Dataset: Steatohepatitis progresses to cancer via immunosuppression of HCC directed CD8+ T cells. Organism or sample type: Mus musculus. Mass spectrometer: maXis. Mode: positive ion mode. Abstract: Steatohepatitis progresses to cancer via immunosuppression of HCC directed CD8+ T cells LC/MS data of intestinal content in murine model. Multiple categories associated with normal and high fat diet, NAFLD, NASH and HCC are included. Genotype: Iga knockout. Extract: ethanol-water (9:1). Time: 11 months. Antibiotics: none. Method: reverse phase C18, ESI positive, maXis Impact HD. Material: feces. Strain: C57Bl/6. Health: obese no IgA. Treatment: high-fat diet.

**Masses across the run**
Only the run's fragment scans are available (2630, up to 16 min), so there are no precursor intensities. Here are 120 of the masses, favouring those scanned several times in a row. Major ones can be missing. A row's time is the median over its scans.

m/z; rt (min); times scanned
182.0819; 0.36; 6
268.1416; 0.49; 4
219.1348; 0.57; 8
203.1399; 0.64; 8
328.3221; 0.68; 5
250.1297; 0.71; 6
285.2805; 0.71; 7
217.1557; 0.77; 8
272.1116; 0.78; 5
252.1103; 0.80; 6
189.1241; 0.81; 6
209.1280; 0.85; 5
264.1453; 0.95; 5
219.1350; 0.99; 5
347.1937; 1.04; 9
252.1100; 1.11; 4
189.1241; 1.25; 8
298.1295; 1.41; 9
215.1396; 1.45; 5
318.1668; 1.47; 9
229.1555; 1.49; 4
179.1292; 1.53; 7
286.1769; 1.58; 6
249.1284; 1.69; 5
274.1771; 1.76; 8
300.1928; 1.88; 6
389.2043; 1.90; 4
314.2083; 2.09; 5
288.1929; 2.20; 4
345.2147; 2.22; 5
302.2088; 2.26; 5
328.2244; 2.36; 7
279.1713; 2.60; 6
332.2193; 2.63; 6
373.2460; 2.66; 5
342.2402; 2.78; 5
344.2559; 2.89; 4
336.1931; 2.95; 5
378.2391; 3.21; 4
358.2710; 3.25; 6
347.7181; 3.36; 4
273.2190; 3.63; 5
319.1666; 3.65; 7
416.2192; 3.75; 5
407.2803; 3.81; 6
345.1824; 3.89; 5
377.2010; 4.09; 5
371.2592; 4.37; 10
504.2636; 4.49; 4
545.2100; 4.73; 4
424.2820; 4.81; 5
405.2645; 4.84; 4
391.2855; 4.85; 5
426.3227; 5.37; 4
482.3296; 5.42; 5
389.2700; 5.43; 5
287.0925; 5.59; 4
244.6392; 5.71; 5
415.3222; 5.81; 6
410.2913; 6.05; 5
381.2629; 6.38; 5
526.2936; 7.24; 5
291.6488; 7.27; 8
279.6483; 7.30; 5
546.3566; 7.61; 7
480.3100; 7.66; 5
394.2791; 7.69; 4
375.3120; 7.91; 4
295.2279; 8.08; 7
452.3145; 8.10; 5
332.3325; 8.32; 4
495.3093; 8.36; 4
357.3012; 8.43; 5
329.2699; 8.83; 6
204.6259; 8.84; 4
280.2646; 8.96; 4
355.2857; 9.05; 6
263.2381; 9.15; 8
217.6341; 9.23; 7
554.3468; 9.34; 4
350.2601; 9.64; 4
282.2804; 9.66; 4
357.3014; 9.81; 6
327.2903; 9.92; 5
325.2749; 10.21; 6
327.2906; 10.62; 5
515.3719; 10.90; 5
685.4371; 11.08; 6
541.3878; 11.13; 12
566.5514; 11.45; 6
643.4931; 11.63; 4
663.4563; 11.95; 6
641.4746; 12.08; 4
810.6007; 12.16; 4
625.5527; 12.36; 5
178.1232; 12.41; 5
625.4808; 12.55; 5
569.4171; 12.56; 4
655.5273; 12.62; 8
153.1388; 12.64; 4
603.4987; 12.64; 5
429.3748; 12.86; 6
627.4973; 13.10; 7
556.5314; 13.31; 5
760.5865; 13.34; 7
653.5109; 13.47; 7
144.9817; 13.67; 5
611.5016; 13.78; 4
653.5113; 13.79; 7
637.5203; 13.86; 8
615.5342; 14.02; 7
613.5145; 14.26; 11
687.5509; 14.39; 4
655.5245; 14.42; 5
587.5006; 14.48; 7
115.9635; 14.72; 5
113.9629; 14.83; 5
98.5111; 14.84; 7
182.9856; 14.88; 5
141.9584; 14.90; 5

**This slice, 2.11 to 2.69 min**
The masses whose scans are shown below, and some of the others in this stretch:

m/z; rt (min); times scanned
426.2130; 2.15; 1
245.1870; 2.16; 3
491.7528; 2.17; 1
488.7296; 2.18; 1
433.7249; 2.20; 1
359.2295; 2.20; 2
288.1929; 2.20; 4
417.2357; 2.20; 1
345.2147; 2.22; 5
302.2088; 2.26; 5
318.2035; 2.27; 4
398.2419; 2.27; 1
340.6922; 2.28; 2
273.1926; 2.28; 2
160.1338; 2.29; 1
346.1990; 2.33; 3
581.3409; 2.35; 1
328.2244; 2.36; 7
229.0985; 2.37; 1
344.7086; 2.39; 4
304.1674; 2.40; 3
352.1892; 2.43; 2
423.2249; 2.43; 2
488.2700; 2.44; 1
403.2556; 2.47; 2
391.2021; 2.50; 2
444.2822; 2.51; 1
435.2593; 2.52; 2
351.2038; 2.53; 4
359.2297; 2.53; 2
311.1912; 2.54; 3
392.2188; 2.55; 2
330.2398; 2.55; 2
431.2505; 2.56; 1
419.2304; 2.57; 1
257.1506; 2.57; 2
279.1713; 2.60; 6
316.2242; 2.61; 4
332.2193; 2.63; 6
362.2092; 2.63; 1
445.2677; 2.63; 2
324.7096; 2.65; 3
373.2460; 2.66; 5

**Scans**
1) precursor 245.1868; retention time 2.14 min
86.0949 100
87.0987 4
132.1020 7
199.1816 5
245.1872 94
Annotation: Ion formula C12H25N2O3+; adduct and structure open. A better scan would help confirm this. Some main peaks are unassigned, so the spectrum may be mixed.

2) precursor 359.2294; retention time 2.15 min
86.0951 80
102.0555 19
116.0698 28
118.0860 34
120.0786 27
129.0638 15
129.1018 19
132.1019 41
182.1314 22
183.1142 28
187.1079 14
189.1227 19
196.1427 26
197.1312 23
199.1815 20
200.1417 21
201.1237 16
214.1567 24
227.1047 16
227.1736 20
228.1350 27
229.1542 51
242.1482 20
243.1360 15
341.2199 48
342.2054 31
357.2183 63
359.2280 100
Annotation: Ion formula C16H31N4O5+; adduct and structure open.
Peak formulas, by exact mass: 102.0555 C4H8NO2+; 116.0698 C5H10NO2+; 118.0860 C5H12NO2+; 129.1018 C6H13N2O+; 132.1019 C6H14NO2+; 187.1079 C8H15N2O3+; 189.1227 C8H17N2O3+; 199.1815 C11H23N2O+; 201.1237 C9H17N2O3+; 227.1047 C13H13N3O+•; 228.1350 C10H18N3O3+; 229.1542 C11H21N2O3+; 242.1482 C11H20N3O3+; 243.1360 C14H17N3O+•; 341.2199 C16H29N4O4+ (H2O lost); 359.2280 C16H31N4O5+ (precursor)

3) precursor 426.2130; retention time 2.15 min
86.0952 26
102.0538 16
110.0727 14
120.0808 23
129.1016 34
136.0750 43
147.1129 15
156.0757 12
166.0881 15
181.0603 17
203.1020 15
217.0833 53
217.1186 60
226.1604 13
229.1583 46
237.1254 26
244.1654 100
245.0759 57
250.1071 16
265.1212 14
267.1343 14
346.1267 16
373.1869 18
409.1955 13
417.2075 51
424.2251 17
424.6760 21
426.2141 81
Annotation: Low-mass fragments fit 120.0808 C8H10N+. Possible markers: 120.0808 (phenylalanine immonium).

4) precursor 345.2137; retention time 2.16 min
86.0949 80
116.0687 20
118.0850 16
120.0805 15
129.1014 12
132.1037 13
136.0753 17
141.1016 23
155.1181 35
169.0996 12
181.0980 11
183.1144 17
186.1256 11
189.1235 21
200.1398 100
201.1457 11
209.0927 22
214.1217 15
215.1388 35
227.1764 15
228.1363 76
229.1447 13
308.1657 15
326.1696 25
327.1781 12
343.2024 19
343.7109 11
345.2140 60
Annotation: Likely formula C15H28N4O5 ([M+H]+, ion C15H29N4O5+).
Peak formulas, by exact mass: 120.0805 C8H10N+; 129.1014 C6H13N2O+; 136.0753 C8H10NO+; 141.1016 C7H13N2O+; 155.1181 C8H15N2O+; 181.0980 C9H13N2O2+; 189.1235 C8H17N2O3+; 200.1398 C9H18N3O2+; 214.1217 C14H16NO+; 215.1388 C10H19N2O3+; 227.1764 C12H23N2O2+; 229.1447 C13H17N4+; 327.1781 C15H25N3O5+•; 345.2140 C15H29N4O5+ (precursor)

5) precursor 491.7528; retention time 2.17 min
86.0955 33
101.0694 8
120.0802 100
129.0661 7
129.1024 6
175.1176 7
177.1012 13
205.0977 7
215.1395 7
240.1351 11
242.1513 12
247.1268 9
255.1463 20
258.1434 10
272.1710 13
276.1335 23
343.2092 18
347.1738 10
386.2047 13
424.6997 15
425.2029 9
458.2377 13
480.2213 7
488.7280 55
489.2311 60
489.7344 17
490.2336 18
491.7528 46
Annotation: Low-mass fragments fit 129.1024 C6H13N2O+, 120.0802 C8H10N+, 86.0955 C5H12N+. Possible markers: 120.0802 (phenylalanine immonium), 86.0955 (leucine or isoleucine immonium).

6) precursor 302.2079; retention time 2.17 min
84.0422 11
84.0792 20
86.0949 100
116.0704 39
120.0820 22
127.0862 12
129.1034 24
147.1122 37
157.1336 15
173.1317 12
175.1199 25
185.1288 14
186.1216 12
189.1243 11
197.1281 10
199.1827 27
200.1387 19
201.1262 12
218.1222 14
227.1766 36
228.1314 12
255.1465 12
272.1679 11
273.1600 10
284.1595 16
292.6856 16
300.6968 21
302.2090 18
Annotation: Ion formula C14H28N3O4+; adduct and structure open. A better scan would help confirm this.

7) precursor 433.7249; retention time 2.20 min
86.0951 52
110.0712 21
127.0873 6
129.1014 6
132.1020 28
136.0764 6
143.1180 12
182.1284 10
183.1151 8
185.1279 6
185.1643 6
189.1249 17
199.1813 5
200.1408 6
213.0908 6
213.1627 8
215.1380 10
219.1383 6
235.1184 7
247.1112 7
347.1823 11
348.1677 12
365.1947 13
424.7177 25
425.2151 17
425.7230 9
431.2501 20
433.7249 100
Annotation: Low-mass fragments fit 143.1180 C7H15N2O+, 136.0764 C8H10NO+, 132.1020 C6H14NO2+, 127.0873 C6H11N2O+.

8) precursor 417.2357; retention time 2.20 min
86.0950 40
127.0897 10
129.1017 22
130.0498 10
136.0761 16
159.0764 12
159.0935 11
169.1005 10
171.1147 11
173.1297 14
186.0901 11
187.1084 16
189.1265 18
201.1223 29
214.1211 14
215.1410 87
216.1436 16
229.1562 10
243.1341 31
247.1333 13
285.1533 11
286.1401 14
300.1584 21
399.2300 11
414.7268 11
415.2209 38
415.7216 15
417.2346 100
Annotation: Likely formula C18H32N4O7 ([M+H]+, ion C18H33N4O7+).
Peak formulas, by exact mass: 129.1017 C6H13N2O+; 130.0498 C5H8NO3+; 136.0761 C8H10NO+; 159.0764 C6H11N2O3+; 169.1005 C13H13+; 187.1084 C8H15N2O3+; 189.1265 C13H17O+; 201.1223 C9H17N2O3+; 215.1410 C13H17N3+•; 229.1562 C14H19N3+•; 243.1341 C11H19N2O4+; 247.1333 C15H19O3+; 286.1401 C12H20N3O5+; 300.1584 C16H20N4O2+•; 417.2346 C18H33N4O7+ (precursor)

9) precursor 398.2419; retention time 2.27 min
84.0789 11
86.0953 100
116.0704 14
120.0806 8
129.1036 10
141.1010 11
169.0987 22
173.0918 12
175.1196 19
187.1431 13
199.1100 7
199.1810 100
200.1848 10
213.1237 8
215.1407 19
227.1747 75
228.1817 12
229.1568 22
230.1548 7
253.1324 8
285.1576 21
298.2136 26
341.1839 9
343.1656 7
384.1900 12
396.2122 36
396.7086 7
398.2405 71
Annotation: Low-mass fragments fit 120.0806 C8H10N+, 116.0704 C5H10NO2+.

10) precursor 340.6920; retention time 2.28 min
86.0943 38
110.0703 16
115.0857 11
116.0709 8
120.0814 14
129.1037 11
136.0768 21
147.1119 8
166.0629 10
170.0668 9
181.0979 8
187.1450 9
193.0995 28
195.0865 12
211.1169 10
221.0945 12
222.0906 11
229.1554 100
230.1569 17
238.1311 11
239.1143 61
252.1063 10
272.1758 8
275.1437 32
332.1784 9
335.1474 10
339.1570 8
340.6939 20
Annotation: Low-mass fragments fit 120.0814 C8H10N+, 116.0709 C5H10NO2+, 115.0857 C5H11N2O+.

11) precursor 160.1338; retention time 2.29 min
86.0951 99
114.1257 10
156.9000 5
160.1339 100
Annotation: Ion formula C8H18NO2+; adduct and structure open. A better scan would help confirm this.

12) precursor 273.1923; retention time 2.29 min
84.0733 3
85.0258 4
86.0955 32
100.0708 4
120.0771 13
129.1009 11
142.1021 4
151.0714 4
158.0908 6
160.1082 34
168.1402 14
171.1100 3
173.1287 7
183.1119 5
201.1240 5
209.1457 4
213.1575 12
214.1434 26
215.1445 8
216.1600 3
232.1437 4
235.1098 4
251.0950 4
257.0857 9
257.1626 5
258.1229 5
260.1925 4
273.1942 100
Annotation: Low-mass fragments fit 86.0955 C5H12N+. Possible markers: 86.0955 (leucine or isoleucine immonium). Ranked ion formulas (unconfirmed): C12H25N4O3+ 0.13.

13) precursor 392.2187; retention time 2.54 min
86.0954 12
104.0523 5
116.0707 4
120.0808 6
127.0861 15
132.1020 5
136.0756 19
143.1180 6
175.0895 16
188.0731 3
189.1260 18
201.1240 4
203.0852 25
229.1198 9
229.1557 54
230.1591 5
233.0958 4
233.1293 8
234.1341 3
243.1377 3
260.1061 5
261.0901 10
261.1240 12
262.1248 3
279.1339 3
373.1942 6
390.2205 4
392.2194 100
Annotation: Tentatively Tyr-Pro-Ile, CCC(C)C(NC(=O)C1CCCN1C(=O)C(N)Cc1ccc(O)cc1)C(=O)O or a related isomer (C20H29N3O5, [M+H]+).
Possible structures for C20H29N3O5 [M+H]+ (probability): Tyr-Pro-Ile, CCC(C)C(NC(=O)C1CCCN1C(=O)C(N)Cc1ccc(O)cc1)C(=O)O (8%); Tyr-Pro-Leu, CC(C)CC(NC(=O)C1CCCN1C(=O)C(N)Cc1ccc(O)cc1)C(=O)O (7%); none of these (85%)
Peak formulas, by exact mass: 86.0954 C5H12N+; 116.0707 C5H10NO2+; 120.0808 C8H10N+; 127.0861 C6H11N2O+; 132.1020 C6H14NO2+; 136.0756 C8H10NO+; 143.1180 C7H15N2O+; 201.1240 C9H17N2O3+; 203.0852 C16H11+; 229.1198 C13H15N3O+•; 229.1557 C11H21N2O3+; 233.0958 C17H13O+; 233.1293 C13H17N2O2+; 243.1377 C16H19O2+; 260.1061 C18H14NO+; 261.1240 C14H17N2O3+; 279.1339 C14H19N2O4+; 392.2194 C20H30N3O5+ (precursor)

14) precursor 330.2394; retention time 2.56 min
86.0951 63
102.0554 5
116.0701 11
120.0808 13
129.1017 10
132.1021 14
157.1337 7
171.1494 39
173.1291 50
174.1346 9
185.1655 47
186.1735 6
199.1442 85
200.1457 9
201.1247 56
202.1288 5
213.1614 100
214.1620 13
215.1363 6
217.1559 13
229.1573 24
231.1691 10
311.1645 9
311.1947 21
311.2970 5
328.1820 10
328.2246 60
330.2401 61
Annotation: Likely formula C16H31N3O4 ([M+H]+, ion C16H32N3O4+).

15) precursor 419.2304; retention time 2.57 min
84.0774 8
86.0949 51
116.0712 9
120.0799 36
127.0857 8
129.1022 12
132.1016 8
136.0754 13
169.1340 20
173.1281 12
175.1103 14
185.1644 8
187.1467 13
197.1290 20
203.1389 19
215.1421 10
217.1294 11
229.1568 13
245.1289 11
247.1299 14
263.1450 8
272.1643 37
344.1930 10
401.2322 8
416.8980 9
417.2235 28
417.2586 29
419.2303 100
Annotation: Likely formula C21H30N4O5 ([M+H]+, ion C21H31N4O5+). A better scan would help confirm this.
Possible structures for C21H30N4O5 [M+H]+ (probability): CC(C)C(NC(=O)C1CCCN1C(=O)C(N)Cc1ccccc1)C(=O)NCC(=O)O (in silico) (10%); none of these (90%)
Peak formulas, by exact mass: 116.0712 C5H10NO2+; 120.0799 C8H10N+; 127.0857 C6H11N2O+; 129.1022 C6H13N2O+; 132.1016 C6H14NO2+; 136.0754 C8H10NO+; 169.1340 C9H17N2O+; 173.1281 C8H17N2O2+; 175.1103 C10H13N3+•; 185.1644 C10H21N2O+; 187.1467 C14H19+; 197.1290 C10H17N2O2+; 203.1389 C9H19N2O3+; 215.1421 C15H19O+; 217.1294 C8H17N4O3+; 229.1568 C14H19N3+•; 245.1289 C14H17N2O2+; 247.1299 C10H19N2O5+; 272.1643 C17H22NO2+; 419.2303 C21H31N4O5+ (precursor)

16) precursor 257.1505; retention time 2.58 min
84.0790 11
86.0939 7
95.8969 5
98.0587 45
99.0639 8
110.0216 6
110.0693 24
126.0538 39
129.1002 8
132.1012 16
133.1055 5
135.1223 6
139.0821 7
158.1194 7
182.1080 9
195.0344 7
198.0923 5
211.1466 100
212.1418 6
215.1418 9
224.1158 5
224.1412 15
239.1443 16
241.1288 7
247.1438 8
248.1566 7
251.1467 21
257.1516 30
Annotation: Likely formula C12H20N2O4 ([M+H]+, ion C12H21N2O4+).

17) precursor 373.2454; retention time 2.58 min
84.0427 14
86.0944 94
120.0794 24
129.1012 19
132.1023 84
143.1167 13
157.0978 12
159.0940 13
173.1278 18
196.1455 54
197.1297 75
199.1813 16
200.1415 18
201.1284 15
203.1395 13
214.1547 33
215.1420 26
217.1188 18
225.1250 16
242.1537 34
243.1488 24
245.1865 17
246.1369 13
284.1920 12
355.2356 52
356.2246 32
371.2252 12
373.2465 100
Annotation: Ion formula C17H33N4O5+; adduct and structure open.
Peak formulas, by exact mass: 129.1012 C6H13N2O+; 132.1023 C6H14NO2+; 157.0978 C7H13N2O2+; 173.1278 C8H17N2O2+; 199.1813 C11H23N2O+; 201.1284 C14H17O+; 203.1395 C9H19N2O3+; 214.1547 C10H20N3O2+; 215.1420 C15H19O+; 217.1188 C9H17N2O4+; 225.1250 C14H15N3+•; 242.1537 C16H20NO+; 243.1488 C15H19N2O+; 245.1865 C12H25N2O3+; 246.1369 C14H18N2O2+•; 355.2356 C17H31N4O4+ (H2O lost); 373.2465 C17H33N4O5+ (precursor)

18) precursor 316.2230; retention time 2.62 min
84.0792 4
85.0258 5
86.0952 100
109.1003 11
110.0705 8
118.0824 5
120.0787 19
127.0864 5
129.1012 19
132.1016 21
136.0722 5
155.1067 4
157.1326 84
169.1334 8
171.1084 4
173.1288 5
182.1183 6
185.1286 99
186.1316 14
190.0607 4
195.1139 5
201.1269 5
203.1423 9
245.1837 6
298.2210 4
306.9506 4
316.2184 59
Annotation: Low-mass fragments fit 110.0705 C5H8N3+, 109.1003 C8H13+.

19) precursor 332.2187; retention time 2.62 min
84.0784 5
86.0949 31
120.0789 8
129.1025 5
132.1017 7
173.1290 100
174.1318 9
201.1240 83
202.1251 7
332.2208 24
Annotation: Likely formula C15H29N3O5 ([M+H]+, ion C15H30N3O5+). A better scan would help confirm this.
Peak formulas, by exact mass: 129.1025 C6H13N2O+; 132.1017 C6H14NO2+; 173.1290 C8H17N2O2+; 201.1240 C9H17N2O3+; 332.2208 C15H30N3O5+ (precursor)

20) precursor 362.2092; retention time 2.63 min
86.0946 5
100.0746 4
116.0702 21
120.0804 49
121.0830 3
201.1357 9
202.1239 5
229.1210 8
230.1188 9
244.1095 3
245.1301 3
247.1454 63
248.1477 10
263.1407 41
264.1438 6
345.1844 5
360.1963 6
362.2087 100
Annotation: Tentatively Val-Phe-Pro, CC(C)C(N)C(=O)NC(Cc1ccccc1)C(=O)N1CCCC1C(=O)O or a related isomer (C19H27N3O4, [M+H]+). Likely class: Carboxylic acids and derivatives.
Peak formulas, by exact mass: 100.0746 C5H10NO+; 116.0702 C5H10NO2+; 120.0804 C8H10N+; 229.1210 C15H17O2+; 247.1454 C14H19N2O2+; 263.1407 C17H17N3+•; 362.2087 C19H28N3O4+ (precursor)

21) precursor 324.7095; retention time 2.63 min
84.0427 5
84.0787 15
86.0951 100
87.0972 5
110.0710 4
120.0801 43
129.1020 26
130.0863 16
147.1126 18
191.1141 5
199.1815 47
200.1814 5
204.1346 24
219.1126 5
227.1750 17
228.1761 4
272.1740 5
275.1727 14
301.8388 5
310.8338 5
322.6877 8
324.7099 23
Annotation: Low-mass fragments fit 120.0801 C8H10N+. Possible markers: 120.0801 (phenylalanine immonium).

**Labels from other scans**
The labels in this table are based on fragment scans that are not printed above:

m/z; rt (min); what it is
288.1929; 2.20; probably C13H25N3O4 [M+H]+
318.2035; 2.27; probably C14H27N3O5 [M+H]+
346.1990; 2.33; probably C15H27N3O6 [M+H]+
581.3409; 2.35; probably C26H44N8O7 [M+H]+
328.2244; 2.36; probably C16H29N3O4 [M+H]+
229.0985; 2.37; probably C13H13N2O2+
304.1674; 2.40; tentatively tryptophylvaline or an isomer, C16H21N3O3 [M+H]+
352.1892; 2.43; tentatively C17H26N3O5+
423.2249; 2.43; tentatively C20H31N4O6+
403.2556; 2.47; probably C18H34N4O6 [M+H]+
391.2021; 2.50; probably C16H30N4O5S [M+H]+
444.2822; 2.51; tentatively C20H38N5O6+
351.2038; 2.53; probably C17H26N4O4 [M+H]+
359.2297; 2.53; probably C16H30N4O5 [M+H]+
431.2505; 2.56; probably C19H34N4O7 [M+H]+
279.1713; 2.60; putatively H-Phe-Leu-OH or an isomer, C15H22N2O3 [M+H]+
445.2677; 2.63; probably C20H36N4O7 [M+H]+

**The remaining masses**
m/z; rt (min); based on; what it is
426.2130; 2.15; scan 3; no label
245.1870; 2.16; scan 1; probably C12H25N2O3+ (the spectrum may be mixed)
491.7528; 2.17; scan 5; no label
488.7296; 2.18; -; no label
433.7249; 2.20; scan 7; no label
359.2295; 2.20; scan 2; C16H31N4O5+
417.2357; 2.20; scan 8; probably C18H32N4O7 [M+H]+
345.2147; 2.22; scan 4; probably C15H28N4O5 [M+H]+
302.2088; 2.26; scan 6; probably C14H28N3O4+
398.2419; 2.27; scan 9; no label
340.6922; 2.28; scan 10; no label
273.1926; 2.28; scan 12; no label
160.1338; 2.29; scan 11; probably C8H18NO2+
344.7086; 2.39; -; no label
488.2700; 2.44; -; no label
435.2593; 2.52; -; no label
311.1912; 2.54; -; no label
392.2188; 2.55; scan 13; tentatively Tyr-Pro-Ile or an isomer, C20H29N3O5 [M+H]+
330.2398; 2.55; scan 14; probably C16H31N3O4 [M+H]+
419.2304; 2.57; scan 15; probably C21H30N4O5 [M+H]+
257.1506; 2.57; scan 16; probably C12H20N2O4 [M+H]+
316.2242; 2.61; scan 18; no label
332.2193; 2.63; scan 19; probably C15H29N3O5 [M+H]+
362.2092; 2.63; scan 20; tentatively Val-Phe-Pro or an isomer, C19H27N3O4 [M+H]+
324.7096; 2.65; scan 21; no label
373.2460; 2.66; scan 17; C17H33N4O5+